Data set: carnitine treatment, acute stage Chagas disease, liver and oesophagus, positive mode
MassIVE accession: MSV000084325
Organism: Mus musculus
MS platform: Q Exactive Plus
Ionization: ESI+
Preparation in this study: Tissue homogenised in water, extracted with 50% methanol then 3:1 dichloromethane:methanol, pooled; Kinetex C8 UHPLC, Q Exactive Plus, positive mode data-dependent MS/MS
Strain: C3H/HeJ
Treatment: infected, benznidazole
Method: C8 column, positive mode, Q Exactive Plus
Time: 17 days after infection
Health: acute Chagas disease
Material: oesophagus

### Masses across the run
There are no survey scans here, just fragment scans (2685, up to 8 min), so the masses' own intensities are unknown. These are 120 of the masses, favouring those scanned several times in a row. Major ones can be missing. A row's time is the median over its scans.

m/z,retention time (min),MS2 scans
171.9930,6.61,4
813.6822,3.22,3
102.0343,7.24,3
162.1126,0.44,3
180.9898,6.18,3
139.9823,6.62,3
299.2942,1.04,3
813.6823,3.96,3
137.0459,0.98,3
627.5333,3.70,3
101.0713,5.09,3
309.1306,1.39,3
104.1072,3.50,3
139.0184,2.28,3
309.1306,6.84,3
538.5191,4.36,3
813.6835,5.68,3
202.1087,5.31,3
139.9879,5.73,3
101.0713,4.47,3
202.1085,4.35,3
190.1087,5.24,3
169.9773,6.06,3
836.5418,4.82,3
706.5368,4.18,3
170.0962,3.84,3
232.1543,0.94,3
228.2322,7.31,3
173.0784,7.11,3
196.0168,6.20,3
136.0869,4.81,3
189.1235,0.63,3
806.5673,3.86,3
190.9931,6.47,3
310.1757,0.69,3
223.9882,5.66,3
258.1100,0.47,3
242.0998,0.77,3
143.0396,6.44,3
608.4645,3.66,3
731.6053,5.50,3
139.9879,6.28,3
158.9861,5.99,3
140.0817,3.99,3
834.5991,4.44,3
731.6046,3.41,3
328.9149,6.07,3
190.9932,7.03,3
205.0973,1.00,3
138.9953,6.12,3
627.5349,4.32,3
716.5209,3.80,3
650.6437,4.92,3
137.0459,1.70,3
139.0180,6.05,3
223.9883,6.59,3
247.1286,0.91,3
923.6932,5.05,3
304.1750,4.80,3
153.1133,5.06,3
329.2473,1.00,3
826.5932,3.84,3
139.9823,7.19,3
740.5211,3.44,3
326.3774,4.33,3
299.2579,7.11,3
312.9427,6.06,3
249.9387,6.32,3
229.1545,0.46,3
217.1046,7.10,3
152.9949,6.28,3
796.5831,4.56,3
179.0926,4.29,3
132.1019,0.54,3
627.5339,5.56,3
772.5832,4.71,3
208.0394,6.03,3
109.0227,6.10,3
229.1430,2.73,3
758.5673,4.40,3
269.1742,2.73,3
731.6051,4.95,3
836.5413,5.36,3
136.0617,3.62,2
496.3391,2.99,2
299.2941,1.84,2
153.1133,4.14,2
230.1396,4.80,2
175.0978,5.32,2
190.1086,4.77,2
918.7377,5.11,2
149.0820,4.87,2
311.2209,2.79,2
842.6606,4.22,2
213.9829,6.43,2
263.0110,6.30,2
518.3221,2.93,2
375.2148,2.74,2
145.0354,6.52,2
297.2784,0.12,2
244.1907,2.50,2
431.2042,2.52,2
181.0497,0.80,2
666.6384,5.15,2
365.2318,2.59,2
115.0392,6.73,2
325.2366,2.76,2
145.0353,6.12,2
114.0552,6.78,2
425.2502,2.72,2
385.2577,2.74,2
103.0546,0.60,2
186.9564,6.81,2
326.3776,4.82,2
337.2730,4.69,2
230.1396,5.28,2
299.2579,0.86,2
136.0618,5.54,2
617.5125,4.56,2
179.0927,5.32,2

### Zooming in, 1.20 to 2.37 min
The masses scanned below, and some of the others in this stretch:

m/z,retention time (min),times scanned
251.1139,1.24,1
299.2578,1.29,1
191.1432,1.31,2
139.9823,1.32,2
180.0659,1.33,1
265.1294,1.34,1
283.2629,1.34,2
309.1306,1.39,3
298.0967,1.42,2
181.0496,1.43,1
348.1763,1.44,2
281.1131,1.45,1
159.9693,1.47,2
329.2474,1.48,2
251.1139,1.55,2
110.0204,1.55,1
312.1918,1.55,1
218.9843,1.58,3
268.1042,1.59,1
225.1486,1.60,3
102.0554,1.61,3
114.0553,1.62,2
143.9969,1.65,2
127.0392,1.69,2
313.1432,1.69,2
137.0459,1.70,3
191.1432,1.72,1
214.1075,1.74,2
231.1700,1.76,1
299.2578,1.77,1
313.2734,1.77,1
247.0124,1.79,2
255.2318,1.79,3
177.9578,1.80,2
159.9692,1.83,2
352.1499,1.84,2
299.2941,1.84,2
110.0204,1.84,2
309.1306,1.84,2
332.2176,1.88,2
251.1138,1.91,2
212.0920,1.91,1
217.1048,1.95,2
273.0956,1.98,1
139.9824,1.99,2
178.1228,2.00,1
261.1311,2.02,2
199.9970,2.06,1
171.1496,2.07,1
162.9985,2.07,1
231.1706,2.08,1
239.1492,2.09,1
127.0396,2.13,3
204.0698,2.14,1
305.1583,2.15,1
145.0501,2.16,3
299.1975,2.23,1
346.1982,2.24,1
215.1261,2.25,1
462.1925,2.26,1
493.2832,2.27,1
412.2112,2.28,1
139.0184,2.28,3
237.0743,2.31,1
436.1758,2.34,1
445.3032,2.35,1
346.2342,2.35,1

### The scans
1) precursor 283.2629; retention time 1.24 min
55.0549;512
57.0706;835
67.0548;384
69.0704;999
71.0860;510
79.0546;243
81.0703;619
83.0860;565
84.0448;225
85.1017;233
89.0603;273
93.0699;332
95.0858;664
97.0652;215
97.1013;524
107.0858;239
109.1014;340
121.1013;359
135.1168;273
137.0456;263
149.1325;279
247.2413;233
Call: The ion is best explained as C18H35O2+.
Peak formulas, by exact mass: 55.0549 C4H7+ | 57.0706 C4H9+ | 67.0548 C5H7+ | 69.0704 C5H9+ | 71.0860 C5H11+ | 79.0546 C6H7+ | 81.0703 C6H9+ | 83.0860 C6H11+ | 85.1017 C6H13+ | 93.0699 C7H9+ | 95.0858 C7H11+ | 97.0652 C6H9O+ | 97.1013 C7H13+ | 107.0858 C8H11+ | 109.1014 C8H13+ | 121.1013 C9H13+ | 135.1168 C10H15+ | 149.1325 C11H17+ | 247.2413 C18H31+

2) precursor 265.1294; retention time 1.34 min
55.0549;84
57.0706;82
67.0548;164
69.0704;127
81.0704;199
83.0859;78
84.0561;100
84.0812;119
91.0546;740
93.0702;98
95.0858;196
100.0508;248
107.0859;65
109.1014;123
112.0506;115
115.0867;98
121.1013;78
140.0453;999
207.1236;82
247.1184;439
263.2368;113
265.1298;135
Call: Best formula C12H16N4O3 as [M+H]+; not identified further.
Peak formulas, by exact mass: 55.0549 C4H7+ | 57.0706 C4H9+ | 67.0548 C5H7+ | 69.0704 C5H9+ | 81.0704 C6H9+ | 83.0859 C6H11+ | 84.0561 C3H6N3+ | 84.0812 C5H10N+ | 91.0546 C7H7+ | 93.0702 C7H9+ | 95.0858 C7H11+ | 100.0508 C3H6N3O+ | 107.0859 C8H11+ | 109.1014 C8H13+ | 112.0506 C4H6N3O+ | 115.0867 C5H11N2O+ | 121.1013 C9H13+ | 140.0453 C5H6N3O2+ | 207.1236 C10H15N4O+ | 247.1184 C12H15N4O2+ | 265.1298 C12H17N4O3+ (precursor)

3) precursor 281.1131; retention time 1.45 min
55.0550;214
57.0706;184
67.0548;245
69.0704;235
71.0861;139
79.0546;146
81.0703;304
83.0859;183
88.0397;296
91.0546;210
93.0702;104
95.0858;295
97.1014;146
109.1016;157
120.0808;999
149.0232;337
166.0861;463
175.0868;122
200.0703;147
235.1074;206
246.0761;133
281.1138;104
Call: Asp-Phe, NC(CC(=O)O)C(=O)NC(Cc1ccccc1)C(=O)O or a close isomer (C13H16N2O5, [M+H]+). Confidence 1.00. Class: Carboxylic acids and derivatives.
Peak formulas, by exact mass: 55.0550 C4H7+ | 57.0706 C4H9+ | 67.0548 C5H7+ | 69.0704 C5H9+ | 71.0861 C5H11+ | 79.0546 C6H7+ | 81.0703 C6H9+ | 83.0859 C6H11+ | 88.0397 C3H6NO2+ | 91.0546 C7H7+ | 93.0702 C7H9+ | 95.0858 C7H11+ | 97.1014 C7H13+ | 109.1016 C8H13+ | 120.0808 C8H10N+ | 149.0232 C8H5O3+ | 166.0861 C9H12NO2+ | 175.0868 C10H11N2O+ | 200.0703 C12H10NO2+ | 235.1074 C12H15N2O3+ | 246.0761 C13H12NO4+ | 281.1138 C13H17N2O5+ (precursor)

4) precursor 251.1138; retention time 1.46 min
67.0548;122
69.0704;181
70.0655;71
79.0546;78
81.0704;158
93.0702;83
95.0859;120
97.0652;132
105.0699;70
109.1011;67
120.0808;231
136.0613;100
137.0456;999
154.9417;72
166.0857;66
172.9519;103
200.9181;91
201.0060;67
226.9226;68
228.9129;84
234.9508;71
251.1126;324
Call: Ion formula probably C11H15N4O3+. A better scan would help confirm this. Confidence 0.73.
Peak formulas, by exact mass: 67.0548 C5H7+ | 69.0704 C5H9+ | 70.0655 C4H8N+ | 79.0546 C6H7+ | 81.0704 C6H9+ | 93.0702 C7H9+ | 95.0859 C7H11+ | 97.0652 C6H9O+ | 105.0699 C8H9+ | 109.1011 C8H13+ | 120.0808 C8H10N+ | 137.0456 C5H5N4O+ | 251.1126 C11H15N4O3+ (precursor)

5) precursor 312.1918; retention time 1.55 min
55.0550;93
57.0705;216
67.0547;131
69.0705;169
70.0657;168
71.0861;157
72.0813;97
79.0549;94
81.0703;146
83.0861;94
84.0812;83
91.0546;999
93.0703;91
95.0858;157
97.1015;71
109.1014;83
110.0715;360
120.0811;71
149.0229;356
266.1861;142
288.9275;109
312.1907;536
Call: C15H26N3O4+; most likely C15H25N3O4 as [M+H]+. No structure assigned. Confidence 0.79.
Chance of each structure for C15H25N3O4 [M+H]+: O=C(CCCCCCCCO)NC(Cc1cnc[nH]1)C(=O)O (in silico): 7% | CCCCCCCC(O)C(=O)NC(Cc1cnc[nH]1)C(=O)O (in silico): 6% | none of these: 87%
Peak formulas, by exact mass: 55.0550 C4H7+ | 57.0705 C4H9+ | 67.0547 C5H7+ | 69.0705 C5H9+ | 70.0657 C4H8N+ | 71.0861 C5H11+ | 72.0813 C4H10N+ | 79.0549 C6H7+ | 81.0703 C6H9+ | 83.0861 C6H11+ | 84.0812 C5H10N+ | 91.0546 C7H7+ | 93.0703 C7H9+ | 95.0858 C7H11+ | 97.1015 C7H13+ | 109.1014 C8H13+ | 110.0715 C5H8N3+ | 120.0811 C8H10N+ | 149.0229 C8H5O3+ | 266.1861 C14H24N3O2+ | 312.1907 C15H26N3O4+ (precursor)

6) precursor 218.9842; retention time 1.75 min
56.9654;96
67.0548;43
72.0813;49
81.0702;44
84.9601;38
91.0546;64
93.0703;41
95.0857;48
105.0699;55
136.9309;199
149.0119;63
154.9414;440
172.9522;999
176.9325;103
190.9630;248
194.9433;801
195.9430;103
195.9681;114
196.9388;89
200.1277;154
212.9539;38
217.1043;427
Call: No annotation.

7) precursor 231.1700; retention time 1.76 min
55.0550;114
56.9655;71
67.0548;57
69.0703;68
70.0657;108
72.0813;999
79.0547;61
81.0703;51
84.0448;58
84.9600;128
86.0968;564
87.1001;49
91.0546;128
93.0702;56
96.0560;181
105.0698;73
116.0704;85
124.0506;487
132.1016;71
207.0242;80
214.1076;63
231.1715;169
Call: [M+H]+ of C11H22N2O3; a weak lead is H-Ile-Val-OH, CCC(C)C(N)C(=O)NC(C(=O)O)C(C)C or something close to it. Confidence 0.50. Class: Carboxylic acids and derivatives.
Peak formulas, by exact mass: 55.0550 C4H7+ | 67.0548 C5H7+ | 69.0703 C5H9+ | 70.0657 C4H8N+ | 72.0813 C4H10N+ | 79.0547 C6H7+ | 81.0703 C6H9+ | 84.0448 C4H6NO+ | 86.0968 C5H12N+ | 91.0546 C7H7+ | 93.0702 C7H9+ | 105.0698 C8H9+ | 116.0704 C5H10NO2+ | 132.1016 C6H14NO2+ | 231.1715 C11H23N2O3+ (precursor)

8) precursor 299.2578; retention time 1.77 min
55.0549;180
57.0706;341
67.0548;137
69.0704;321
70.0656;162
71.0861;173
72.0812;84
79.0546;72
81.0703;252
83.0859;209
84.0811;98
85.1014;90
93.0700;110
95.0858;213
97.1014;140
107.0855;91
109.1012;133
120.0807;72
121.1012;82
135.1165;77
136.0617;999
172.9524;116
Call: Low-mass fragments fit 109.1012 C8H13+, 97.1014 C7H13+, 95.0858 C7H11+, 93.0700 C7H9+, 85.1014 C6H13+, 84.0811 C5H10N+, 83.0859 C6H11+, 81.0703 C6H9+, 79.0546 C6H7+, 72.0812 C4H10N+, 71.0861 C5H11+, 70.0656 C4H8N+, 69.0704 C5H9+, 67.0548 C5H7+, 57.0706 C4H9+, 55.0549 C4H7+.

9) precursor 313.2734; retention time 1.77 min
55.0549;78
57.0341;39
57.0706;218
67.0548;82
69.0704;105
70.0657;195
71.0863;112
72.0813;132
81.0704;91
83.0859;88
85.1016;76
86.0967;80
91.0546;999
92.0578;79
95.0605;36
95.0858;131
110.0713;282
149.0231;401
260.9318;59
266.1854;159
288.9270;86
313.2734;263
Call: Low-mass fragments fit 110.0713 C5H8N3+, 95.0858 C7H11+, 91.0546 C7H7+, 86.0967 C5H12N+, 85.1016 C6H13+, 83.0859 C6H11+, 81.0704 C6H9+, 72.0813 C4H10N+, 71.0863 C5H11+, 70.0657 C4H8N+, 69.0704 C5H9+, 67.0548 C5H7+, 57.0706 C4H9+, 55.0549 C4H7+.

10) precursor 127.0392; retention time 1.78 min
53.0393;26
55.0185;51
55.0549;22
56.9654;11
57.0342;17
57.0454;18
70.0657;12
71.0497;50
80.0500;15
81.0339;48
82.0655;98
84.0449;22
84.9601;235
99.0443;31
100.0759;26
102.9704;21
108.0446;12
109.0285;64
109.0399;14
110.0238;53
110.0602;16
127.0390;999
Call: Ion formula probably C6H7O3+. A better scan would help confirm this.

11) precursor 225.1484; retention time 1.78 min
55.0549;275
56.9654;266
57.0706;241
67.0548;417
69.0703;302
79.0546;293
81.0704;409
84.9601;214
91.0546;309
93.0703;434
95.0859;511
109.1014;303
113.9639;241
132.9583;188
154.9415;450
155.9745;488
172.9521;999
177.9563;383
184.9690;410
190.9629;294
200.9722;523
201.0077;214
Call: Low-mass fragments fit 109.1014 C8H13+, 95.0859 C7H11+, 93.0703 C7H9+, 91.0546 C7H7+, 81.0704 C6H9+, 79.0546 C6H7+, 69.0703 C5H9+, 67.0548 C5H7+, 57.0706 C4H9+, 55.0549 C4H7+.

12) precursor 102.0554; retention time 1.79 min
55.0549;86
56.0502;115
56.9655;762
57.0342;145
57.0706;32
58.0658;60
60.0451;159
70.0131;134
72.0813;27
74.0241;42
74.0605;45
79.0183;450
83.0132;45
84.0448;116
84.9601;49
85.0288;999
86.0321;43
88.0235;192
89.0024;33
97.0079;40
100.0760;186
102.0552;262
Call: Ion formula probably C4H8NO2+.

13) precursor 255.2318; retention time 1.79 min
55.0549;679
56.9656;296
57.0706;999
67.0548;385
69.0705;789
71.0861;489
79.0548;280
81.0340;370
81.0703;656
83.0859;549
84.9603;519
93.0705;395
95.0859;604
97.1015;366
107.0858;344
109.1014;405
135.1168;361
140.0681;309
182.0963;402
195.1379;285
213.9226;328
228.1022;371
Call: Low-mass fragments fit 109.1014 C8H13+, 97.1015 C7H13+, 95.0859 C7H11+, 83.0859 C6H11+, 81.0703 C6H9+, 71.0861 C5H11+, 69.0705 C5H9+, 67.0548 C5H7+, 57.0706 C4H9+, 55.0549 C4H7+.

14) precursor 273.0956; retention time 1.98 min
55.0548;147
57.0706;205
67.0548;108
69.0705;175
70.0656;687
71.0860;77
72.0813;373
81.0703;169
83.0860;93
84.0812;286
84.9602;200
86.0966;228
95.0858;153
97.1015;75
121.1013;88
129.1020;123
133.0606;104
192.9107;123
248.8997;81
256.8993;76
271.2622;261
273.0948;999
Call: Low-mass fragments fit 121.1013 C9H13+, 97.1015 C7H13+, 95.0858 C7H11+, 86.0966 C5H12N+, 84.0812 C5H10N+, 83.0860 C6H11+, 81.0703 C6H9+, 72.0813 C4H10N+, 71.0860 C5H11+, 70.0656 C4H8N+, 69.0705 C5H9+, 67.0548 C5H7+, 57.0706 C4H9+, 55.0548 C4H7+.

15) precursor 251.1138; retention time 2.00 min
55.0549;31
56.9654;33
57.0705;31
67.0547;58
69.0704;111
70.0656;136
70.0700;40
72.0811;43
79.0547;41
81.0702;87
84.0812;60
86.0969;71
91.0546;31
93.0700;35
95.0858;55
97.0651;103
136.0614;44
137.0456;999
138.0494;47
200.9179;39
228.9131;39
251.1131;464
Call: C11H15N4O3+ fits the precursor's mass; [M+H]+ of C11H14N4O3. Structure not assigned.
Peak formulas, by exact mass: 67.0547 C5H7+ | 69.0704 C5H9+ | 70.0656 C4H8N+ | 72.0811 C4H10N+ | 79.0547 C6H7+ | 81.0702 C6H9+ | 84.0812 C5H10N+ | 86.0969 C5H12N+ | 95.0858 C7H11+ | 97.0651 C6H9O+ | 137.0456 C5H5N4O+ | 251.1131 C11H15N4O3+ (precursor)

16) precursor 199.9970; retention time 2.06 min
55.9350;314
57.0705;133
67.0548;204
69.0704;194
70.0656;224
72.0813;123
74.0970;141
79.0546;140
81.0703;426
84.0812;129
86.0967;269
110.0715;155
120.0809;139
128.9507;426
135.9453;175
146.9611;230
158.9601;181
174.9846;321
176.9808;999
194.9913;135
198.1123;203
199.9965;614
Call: Likely iron adduct ion: FeC2H9N4O2Na+. Confidence 0.93.

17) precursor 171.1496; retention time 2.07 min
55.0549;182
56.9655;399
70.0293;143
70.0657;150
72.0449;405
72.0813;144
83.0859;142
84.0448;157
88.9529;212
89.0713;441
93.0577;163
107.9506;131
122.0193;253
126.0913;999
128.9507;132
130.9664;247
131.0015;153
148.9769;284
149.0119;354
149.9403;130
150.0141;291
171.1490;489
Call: [M+H]+ of C9H18N2O; a weak lead is 3-Cyclohexyl-1,1-dimethylurea, CN(C)C(=O)NC1CCCCC1 or something close to it. A better scan would help confirm this. Confidence 0.61.
Chance of each structure for C9H18N2O [M+H]+: 3-Cyclohexyl-1,1-dimethylurea, CN(C)C(=O)NC1CCCCC1: 41% | none of these: 59%
Peak formulas, by exact mass: 55.0549 C4H7+ | 70.0293 C3H4NO+ | 70.0657 C4H8N+ | 72.0449 C3H6NO+ | 72.0813 C4H10N+ | 83.0859 C6H11+ | 84.0448 C4H6NO+ | 89.0713 C3H9N2O+ | 93.0577 C6H7N+• | 126.0913 C7H12NO+ | 171.1490 C9H19N2O+ (precursor)

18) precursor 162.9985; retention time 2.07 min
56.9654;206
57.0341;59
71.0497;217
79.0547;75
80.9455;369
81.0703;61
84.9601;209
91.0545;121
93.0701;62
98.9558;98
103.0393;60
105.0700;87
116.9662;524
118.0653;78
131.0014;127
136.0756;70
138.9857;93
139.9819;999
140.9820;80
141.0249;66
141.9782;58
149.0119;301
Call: Reads as inorganic or metal-containing ion. A better scan would help confirm this. Confidence 0.78.

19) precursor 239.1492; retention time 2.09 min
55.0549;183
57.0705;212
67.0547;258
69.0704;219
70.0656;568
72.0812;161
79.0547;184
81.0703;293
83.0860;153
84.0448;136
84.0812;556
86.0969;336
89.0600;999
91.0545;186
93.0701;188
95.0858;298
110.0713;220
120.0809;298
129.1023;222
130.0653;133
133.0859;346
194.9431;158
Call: Low-mass fragments fit 120.0809 C8H10N+, 110.0713 C5H8N3+, 89.0600 C4H9O2+, 86.0969 C5H12N+, 84.0812 C5H10N+, 84.0448 C4H6NO+, 72.0812 C4H10N+, 70.0656 C4H8N+, 57.0705 C4H9+.

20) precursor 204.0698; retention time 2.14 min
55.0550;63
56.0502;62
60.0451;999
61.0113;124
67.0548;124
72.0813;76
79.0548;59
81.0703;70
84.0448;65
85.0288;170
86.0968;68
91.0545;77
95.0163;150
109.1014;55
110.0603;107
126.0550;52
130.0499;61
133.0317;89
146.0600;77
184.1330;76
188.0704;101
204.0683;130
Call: Ion formula probably C8H14NO3S+. A better scan would help confirm this. Confidence 0.78.
Peak formulas, by exact mass: 55.0550 C4H7+ | 56.0502 C3H6N+ | 60.0451 C2H6NO+ | 61.0113 C2H5S+ | 67.0548 C5H7+ | 72.0813 C4H10N+ | 79.0548 C6H7+ | 81.0703 C6H9+ | 84.0448 C4H6NO+ | 85.0288 C4H5O2+ | 86.0968 C5H12N+ | 91.0545 C7H7+ | 95.0163 C2H7O2S+ | 109.1014 C8H13+ | 110.0603 C6H8NO+ | 126.0550 C6H8NO2+ | 130.0499 C5H8NO3+ | 133.0317 C5H9O2S+ | 204.0683 C8H14NO3S+ (precursor)

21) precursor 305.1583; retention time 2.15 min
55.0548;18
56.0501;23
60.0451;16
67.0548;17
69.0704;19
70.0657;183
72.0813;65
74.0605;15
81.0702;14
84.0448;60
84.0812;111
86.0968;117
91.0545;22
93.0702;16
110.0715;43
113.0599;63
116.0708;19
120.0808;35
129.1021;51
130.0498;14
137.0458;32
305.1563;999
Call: Low-mass fragments fit 130.0498 C5H8NO3+, 120.0808 C8H10N+, 116.0708 C5H10NO2+, 110.0715 C5H8N3+, 93.0702 C7H9+, 91.0545 C7H7+, 86.0968 C5H12N+, 84.0812 C5H10N+, 84.0448 C4H6NO+, 81.0702 C6H9+, 74.0605 C3H8NO+, 72.0813 C4H10N+, 70.0657 C4H8N+, 69.0704 C5H9+, 67.0548 C5H7+, 60.0451 C2H6NO+, 56.0501 C3H6N+, 55.0548 C4H7+.

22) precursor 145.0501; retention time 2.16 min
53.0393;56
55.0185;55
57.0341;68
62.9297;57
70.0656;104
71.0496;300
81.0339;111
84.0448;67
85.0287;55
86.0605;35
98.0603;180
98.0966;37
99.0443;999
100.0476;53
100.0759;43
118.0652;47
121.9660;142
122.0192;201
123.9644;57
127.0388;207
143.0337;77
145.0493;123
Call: Neutral losses: H2O to 127.0388, CH2O2 to 99.0443, CH2O2 + H2O to 81.0339, C2H2O3 to 71.0496. Low-mass fragments fit 99.0443 C5H7O2+, 85.0287 C4H5O2+, 84.0448 C4H6NO+, 81.0339 C5H5O+, 71.0496 C4H7O+, 57.0341 C3H5O+, 55.0185 C3H3O+, 53.0393 C4H5+.

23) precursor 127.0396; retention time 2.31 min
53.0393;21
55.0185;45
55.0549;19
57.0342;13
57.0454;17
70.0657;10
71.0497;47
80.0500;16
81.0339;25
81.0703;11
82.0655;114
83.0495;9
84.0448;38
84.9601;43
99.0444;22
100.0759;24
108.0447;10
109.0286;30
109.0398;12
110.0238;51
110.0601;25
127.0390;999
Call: Ion formula probably C6H7O3+.

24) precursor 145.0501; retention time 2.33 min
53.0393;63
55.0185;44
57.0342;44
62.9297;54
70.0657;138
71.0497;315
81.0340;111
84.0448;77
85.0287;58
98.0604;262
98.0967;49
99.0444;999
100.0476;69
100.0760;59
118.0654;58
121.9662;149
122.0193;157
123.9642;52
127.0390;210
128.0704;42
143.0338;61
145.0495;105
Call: Neutral losses: H2O to 127.0390, CH2O2 to 99.0444, CH2O2 + H2O to 81.0340, C2H2O3 to 71.0497. Low-mass fragments fit 99.0444 C5H7O2+, 85.0287 C4H5O2+, 84.0448 C4H6NO+, 81.0340 C5H5O+, 71.0497 C4H7O+, 53.0393 C4H5+.

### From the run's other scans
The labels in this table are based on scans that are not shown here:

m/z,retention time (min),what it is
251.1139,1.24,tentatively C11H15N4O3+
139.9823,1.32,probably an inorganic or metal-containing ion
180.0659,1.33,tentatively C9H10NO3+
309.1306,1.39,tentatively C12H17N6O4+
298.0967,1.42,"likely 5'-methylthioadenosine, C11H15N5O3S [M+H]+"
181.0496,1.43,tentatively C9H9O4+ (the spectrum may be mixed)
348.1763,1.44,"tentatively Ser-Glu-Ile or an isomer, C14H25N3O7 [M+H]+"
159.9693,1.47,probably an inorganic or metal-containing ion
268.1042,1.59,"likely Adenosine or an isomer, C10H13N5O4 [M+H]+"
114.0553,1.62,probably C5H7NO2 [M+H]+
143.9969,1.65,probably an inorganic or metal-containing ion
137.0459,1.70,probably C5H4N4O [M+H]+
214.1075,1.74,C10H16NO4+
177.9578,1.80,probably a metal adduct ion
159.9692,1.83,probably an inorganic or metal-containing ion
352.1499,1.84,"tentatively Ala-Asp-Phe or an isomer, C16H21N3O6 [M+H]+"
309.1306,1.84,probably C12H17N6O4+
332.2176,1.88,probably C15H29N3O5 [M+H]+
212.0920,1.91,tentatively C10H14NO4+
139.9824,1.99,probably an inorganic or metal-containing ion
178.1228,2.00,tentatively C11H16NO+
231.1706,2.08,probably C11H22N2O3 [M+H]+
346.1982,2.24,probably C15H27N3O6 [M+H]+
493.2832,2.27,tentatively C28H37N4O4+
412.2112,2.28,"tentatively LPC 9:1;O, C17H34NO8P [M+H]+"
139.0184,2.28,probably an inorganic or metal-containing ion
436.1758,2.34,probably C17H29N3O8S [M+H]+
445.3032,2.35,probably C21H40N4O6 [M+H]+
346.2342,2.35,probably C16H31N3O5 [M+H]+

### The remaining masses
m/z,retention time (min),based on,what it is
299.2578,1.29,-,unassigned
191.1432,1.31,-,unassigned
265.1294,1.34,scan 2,probably C12H16N4O3 [M+H]+
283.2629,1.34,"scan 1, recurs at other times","C18H35O2+ (perhaps background, or a peak's tail)"
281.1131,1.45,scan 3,"Asp-Phe or an isomer, C13H16N2O5 [M+H]+"
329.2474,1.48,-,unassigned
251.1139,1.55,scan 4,tentatively C11H15N4O3+
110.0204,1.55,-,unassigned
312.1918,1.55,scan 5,probably C15H25N3O4 [M+H]+
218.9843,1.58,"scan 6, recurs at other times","unassigned (perhaps background, or a peak's tail)"
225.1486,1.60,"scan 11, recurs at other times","unassigned (perhaps background, or a peak's tail)"
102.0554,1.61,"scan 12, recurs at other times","tentatively C4H8NO2+ (perhaps background, or a peak's tail)"
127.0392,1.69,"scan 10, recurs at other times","tentatively C6H7O3+ (perhaps background, or a peak's tail)"
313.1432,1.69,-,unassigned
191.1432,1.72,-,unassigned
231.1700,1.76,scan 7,"tentatively H-Ile-Val-OH or an isomer, C11H22N2O3 [M+H]+"
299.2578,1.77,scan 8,unassigned
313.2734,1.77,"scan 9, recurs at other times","unassigned (perhaps background, or a peak's tail)"
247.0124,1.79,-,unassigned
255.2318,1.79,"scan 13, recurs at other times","unassigned (perhaps background, or a peak's tail)"
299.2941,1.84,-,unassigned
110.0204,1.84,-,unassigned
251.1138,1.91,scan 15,probably C11H14N4O3 [M+H]+
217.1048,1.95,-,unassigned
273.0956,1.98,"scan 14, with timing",probably [M+Na]+ of the molecule that gives 251.1138 (C11H14N4O3)
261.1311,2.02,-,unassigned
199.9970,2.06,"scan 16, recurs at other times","probably an iron adduct ion (perhaps background, or a peak's tail)"
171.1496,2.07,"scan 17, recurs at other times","tentatively 3-Cyclohexyl-1,1-dimethylurea or an isomer, C9H18N2O [M+H]+ (perhaps background, or a peak's tail)"
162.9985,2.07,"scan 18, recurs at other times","probably an inorganic or metal-containing ion (perhaps background, or a peak's tail)"
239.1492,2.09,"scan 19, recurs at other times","unassigned (perhaps background, or a peak's tail)"
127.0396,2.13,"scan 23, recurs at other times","tentatively C6H7O3+ (perhaps background, or a peak's tail)"
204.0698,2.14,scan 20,tentatively C8H14NO3S+
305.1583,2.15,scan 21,unassigned
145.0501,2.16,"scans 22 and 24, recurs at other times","unassigned (perhaps background, or a peak's tail)"
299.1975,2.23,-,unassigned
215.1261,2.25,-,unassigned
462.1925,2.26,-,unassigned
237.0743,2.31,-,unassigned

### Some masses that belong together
- At 1.91 min, 2 masses probably come from one molecule, C11H14N4O3: 251.1138 [M+H]+ and 273.0956 [M+Na]+.